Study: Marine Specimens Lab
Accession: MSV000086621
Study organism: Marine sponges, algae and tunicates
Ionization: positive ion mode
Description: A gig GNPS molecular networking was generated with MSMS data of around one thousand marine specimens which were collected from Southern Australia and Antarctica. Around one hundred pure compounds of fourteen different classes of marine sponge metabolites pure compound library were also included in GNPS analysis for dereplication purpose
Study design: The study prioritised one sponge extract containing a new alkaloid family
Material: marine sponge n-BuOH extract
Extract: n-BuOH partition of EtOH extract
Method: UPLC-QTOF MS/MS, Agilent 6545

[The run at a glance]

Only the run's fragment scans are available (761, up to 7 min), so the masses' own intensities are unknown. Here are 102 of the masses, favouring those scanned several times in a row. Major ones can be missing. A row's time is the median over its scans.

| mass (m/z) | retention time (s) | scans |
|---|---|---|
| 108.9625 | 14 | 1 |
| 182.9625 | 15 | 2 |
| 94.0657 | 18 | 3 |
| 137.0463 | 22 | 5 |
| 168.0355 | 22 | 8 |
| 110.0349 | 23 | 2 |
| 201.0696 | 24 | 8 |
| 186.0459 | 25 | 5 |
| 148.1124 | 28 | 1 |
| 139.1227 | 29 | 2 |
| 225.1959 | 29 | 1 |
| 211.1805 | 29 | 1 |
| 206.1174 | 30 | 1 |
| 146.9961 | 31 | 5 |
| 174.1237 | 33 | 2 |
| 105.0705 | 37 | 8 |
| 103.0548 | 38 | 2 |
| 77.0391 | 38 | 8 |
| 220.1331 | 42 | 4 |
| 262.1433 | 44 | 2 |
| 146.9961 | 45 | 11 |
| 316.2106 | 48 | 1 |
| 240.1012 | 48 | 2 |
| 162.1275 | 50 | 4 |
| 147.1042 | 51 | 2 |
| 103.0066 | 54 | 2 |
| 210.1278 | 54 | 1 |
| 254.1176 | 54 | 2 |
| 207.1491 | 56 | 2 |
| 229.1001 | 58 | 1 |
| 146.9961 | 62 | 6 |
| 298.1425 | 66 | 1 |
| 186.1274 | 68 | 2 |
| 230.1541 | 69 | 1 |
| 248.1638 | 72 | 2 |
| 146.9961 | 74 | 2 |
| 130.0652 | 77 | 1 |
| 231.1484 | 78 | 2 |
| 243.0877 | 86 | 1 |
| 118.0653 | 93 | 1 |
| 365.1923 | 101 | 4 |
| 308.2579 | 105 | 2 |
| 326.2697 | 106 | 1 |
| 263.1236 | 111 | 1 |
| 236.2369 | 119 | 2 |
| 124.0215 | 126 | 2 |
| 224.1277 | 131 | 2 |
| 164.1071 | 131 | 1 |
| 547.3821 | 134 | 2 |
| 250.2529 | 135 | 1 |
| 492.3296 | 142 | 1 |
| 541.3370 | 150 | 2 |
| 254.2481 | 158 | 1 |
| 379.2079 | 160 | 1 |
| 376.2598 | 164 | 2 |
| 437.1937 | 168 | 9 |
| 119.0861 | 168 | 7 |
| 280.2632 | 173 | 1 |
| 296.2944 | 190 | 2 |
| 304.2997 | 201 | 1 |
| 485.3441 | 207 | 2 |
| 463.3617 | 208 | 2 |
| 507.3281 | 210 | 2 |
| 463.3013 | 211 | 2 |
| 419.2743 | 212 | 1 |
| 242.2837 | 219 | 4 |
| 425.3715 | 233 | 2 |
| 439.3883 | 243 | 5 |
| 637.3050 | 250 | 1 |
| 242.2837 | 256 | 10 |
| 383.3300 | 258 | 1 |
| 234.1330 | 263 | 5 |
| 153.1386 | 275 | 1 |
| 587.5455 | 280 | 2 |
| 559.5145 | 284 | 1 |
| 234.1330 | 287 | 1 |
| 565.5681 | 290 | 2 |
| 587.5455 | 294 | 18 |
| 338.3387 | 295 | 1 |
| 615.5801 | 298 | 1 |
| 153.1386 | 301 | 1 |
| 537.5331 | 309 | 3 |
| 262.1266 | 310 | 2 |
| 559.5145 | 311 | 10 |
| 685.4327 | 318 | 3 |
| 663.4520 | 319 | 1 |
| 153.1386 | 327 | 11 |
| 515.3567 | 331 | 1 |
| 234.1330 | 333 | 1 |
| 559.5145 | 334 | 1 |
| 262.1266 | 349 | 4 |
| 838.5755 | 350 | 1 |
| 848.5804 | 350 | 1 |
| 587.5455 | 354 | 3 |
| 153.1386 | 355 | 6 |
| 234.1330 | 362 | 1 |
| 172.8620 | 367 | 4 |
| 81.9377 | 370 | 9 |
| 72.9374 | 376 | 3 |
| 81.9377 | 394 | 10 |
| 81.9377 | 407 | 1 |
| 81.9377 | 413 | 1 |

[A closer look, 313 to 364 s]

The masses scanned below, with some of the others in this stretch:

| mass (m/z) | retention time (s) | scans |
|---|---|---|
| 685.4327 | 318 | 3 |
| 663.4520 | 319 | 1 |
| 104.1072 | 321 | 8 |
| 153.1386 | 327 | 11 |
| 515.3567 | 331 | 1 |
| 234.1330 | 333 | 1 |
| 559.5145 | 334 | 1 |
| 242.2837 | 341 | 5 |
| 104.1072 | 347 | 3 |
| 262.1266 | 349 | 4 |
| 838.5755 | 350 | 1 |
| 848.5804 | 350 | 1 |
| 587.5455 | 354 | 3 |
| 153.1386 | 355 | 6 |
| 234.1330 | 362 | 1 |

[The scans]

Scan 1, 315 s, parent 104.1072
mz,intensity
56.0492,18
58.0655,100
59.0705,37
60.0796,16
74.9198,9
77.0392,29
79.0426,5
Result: Composition C5H14NO+; not identified further. (p = 1.00). Class: Organonitrogen compounds.
Peak formulas, by exact mass: 56.0492 C3H6N+; 58.0655 C3H8N+ loss of C2H6O; 60.0796 C3H10N+ loss of C2H4O

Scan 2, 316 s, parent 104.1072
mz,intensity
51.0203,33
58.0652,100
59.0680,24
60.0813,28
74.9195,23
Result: Composition C5H14NO+; not identified further. (p = 1.00). Class: Organonitrogen compounds.
Peak formulas, by exact mass: 58.0652 C3H8N+ loss of C2H6O; 60.0813 C3H10N+ loss of C2H4O

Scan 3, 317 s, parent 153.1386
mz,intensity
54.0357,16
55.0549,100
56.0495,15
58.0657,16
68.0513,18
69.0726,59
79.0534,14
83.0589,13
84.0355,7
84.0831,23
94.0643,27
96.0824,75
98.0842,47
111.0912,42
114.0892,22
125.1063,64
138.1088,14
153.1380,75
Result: Composition C9H17N2+; not identified further. (p = 1.00). Class: Azepanes.
Peak formulas, by exact mass: 55.0549 C4H7+ loss of C5H10N2; 56.0495 C3H6N+ loss of C6H11N; 58.0657 C3H8N+ loss of C6H9N; 79.0534 C6H7+ loss of C3H10N2; 83.0589 C4H7N2+ loss of C5H10; 94.0643 C6H8N+ loss of C3H9N; 111.0912 C6H11N2+ loss of C3H6; 125.1063 C7H13N2+ loss of C2H4; 153.1380 C9H17N2+ precursor

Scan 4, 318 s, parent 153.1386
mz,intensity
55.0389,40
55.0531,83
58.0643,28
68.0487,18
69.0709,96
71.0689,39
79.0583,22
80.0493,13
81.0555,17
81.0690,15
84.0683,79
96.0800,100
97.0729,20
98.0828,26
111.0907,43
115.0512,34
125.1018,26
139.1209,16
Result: Composition C9H17N2+; not identified further. (p = 0.99).
Peak formulas, by exact mass: 55.0531 C4H7+ loss of C5H10N2; 58.0643 C3H8N+ loss of C6H9N; 68.0487 C4H6N+ loss of C5H11N; 69.0709 C5H9+ loss of C4H8N2; 80.0493 C5H6N+ loss of C4H11N; 81.0690 C6H9+ loss of C3H8N2; 96.0800 C6H10N+ loss of C3H7N; 111.0907 C6H11N2+ loss of C3H6

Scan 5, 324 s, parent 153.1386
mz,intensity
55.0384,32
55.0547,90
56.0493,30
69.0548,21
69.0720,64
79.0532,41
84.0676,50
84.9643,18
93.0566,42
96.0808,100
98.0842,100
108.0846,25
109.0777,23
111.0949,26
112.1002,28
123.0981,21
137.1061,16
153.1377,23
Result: Composition C9H17N2+; not identified further. (p = 0.99).
Peak formulas, by exact mass: 55.0547 C4H7+ loss of C5H10N2; 56.0493 C3H6N+ loss of C6H11N; 79.0532 C6H7+ loss of C3H10N2; 96.0808 C6H10N+ loss of C3H7N; 137.1061 C8H13N2+ loss of CH4; 153.1377 C9H17N2+ precursor

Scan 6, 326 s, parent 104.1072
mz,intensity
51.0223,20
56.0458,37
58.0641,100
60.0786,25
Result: Composition C5H14NO+; not identified further. (p = 1.00). Class: Organonitrogen compounds.
Peak formulas, by exact mass: 58.0641 C3H8N+ loss of C2H6O

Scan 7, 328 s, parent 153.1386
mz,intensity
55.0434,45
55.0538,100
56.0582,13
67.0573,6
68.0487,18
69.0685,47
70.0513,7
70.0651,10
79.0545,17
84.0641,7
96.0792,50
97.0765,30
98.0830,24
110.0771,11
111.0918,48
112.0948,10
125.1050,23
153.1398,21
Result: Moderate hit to 1,8-Diazabicyclo[5.4.0]undec-7-ene, C1CCC2=NCCCN2CC1; C9H16N2 as [M+H]+. The formula is firmer than the structure.
Peak formulas, by exact mass: 55.0538 C4H7+ loss of C5H10N2; 68.0487 C4H6N+ loss of C5H11N; 69.0685 C5H9+ loss of C4H8N2; 79.0545 C6H7+ loss of C3H10N2; 96.0792 C6H10N+ loss of C3H7N; 97.0765 C5H9N2+ loss of C4H8; 111.0918 C6H11N2+ loss of C3H6; 153.1398 C9H17N2+ precursor

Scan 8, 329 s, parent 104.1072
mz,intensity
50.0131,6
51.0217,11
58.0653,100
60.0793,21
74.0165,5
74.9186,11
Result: Composition C5H14NO+; not identified further. (p = 1.00). Class: Organonitrogen compounds. May be an in-source fragment.
Peak formulas, by exact mass: 58.0653 C3H8N+ loss of C2H6O; 60.0793 C3H10N+ loss of C2H4O

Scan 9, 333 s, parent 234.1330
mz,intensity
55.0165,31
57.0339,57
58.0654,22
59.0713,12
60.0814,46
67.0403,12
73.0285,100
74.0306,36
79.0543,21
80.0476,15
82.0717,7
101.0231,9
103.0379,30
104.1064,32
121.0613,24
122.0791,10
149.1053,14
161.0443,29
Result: Composition C10H20NO5+; not identified further. (p = 1.00).
Peak formulas, by exact mass: 55.0165 C3H3O+ loss of C7H17NO4; 57.0339 C3H5O+ loss of C7H15NO4; 58.0654 C3H8N+ loss of C7H12O5; 60.0814 C3H10N+ loss of C7H10O5; 73.0285 C3H5O2+ loss of C7H15NO3; 79.0543 C6H7+; 101.0231 C4H5O3+ loss of C6H15NO2; 103.0379 C4H7O3+ loss of C6H13NO2; 104.1064 C5H14NO+ loss of C5H6O4; 161.0443 C6H9O5+ loss of C4H11N
Candidates, with the chance of each: C[N+](C)(C)CCOC(=O)C(O)CCC(=O)O as [M]+ (in silico): 0.09; Hydroxypropionylcarnitine, C[N+](C)(C)CC(CC(=O)[O-])OC(=O)CCO as [M+H]+: 0.06; something else: 0.85

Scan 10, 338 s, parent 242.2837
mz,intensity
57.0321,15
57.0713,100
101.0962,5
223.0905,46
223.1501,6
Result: Composition C16H36N+; not identified further. (p = 1.00). Class: Organonitrogen compounds.
Peak formulas, by exact mass: 57.0713 C4H9+ loss of C12H27N

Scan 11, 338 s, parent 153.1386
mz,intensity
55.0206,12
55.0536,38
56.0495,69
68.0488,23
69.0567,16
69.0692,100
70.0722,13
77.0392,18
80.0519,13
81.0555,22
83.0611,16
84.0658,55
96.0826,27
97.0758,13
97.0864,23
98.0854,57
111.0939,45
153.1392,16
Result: Composition C9H17N2+; not identified further. (p = 0.99). Class: Azepanes.
Peak formulas, by exact mass: 55.0536 C4H7+ loss of C5H10N2; 56.0495 C3H6N+ loss of C6H11N; 68.0488 C4H6N+ loss of C5H11N; 69.0692 C5H9+ loss of C4H8N2; 77.0392 C6H5+; 83.0611 C4H7N2+ loss of C5H10; 97.0758 C5H9N2+ loss of C4H8; 153.1392 C9H17N2+ precursor

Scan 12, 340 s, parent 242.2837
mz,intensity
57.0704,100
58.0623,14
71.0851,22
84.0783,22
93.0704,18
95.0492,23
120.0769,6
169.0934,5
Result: Composition C16H36N+; not identified further. (p = 1.00). Class: Organonitrogen compounds.
Peak formulas, by exact mass: 57.0704 C4H9+ loss of C12H27N; 71.0851 C5H11+ loss of C11H25N

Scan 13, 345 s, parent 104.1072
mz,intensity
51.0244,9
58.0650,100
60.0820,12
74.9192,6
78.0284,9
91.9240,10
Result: Composition C5H14NO+; not identified further. (p = 1.00). Class: Organonitrogen compounds.
Peak formulas, by exact mass: 58.0650 C3H8N+ loss of C2H6O; 60.0820 C3H10N+ loss of C2H4O

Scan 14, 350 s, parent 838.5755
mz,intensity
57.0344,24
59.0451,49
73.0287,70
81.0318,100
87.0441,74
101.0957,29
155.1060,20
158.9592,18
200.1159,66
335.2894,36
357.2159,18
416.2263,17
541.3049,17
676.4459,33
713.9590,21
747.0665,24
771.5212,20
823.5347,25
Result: By mass alone: 87.0441 C4H7O2+, 73.0287 C3H5O2+, 57.0344 C3H5O+.

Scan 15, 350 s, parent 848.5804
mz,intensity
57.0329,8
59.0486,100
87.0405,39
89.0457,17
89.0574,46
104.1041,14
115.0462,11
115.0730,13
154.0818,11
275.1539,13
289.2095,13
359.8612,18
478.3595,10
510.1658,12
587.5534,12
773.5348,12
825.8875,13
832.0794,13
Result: By mass alone: 59.0486 C3H7O+, 57.0329 C3H5O+.

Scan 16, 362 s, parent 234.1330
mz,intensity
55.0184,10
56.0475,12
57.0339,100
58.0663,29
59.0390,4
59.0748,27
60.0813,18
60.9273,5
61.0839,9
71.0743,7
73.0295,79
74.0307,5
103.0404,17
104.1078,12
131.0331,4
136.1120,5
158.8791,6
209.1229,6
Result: Composition C10H20NO5+; not identified further. (p = 1.00).
Peak formulas, by exact mass: 55.0184 C3H3O+ loss of C7H17NO4; 57.0339 C3H5O+ loss of C7H15NO4; 58.0663 C3H8N+ loss of C7H12O5; 60.0813 C3H10N+ loss of C7H10O5; 73.0295 C3H5O2+ loss of C7H15NO3; 104.1078 C5H14NO+ loss of C5H6O4; 131.0331 C5H7O4+ loss of C5H13NO; 136.1120 C9H14N+
Candidates, with the chance of each: C[N+](C)(C)CCOC(=O)C(O)CCC(=O)O as [M]+ (in silico): 0.09; Hydroxypropionylcarnitine, C[N+](C)(C)CC(CC(=O)[O-])OC(=O)CCO as [M+H]+: 0.06; something else: 0.85

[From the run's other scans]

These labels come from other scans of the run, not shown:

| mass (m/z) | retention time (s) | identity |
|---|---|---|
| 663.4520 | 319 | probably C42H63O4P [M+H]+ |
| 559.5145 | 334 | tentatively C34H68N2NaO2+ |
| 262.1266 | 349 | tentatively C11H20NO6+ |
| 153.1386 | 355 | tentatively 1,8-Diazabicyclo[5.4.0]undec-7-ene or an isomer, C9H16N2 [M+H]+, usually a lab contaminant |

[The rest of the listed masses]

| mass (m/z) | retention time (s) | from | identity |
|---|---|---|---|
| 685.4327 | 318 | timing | probably [M+Na]+ of the molecule that gives 663.4520 (C42H63O4P) |
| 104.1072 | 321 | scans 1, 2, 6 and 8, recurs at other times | C5H14NO+ (perhaps background, or a peak's tail) |
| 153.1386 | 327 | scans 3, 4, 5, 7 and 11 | tentatively 1,8-Diazabicyclo[5.4.0]undec-7-ene or an isomer, C9H16N2 [M+H]+, usually a lab contaminant |
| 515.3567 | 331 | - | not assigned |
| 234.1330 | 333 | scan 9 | C10H20NO5+ |
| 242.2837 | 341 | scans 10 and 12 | C16H36N+ |
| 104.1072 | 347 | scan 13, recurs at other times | C5H14NO+ (perhaps background, or a peak's tail) |
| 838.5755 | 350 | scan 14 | not assigned |
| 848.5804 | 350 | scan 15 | not assigned |
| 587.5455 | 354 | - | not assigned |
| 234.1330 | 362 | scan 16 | C10H20NO5+ |

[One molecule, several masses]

- At 319 s, 2 masses probably come from one molecule, C42H63O4P: 663.4520 [M+H]+ and 685.4327 [M+Na]+.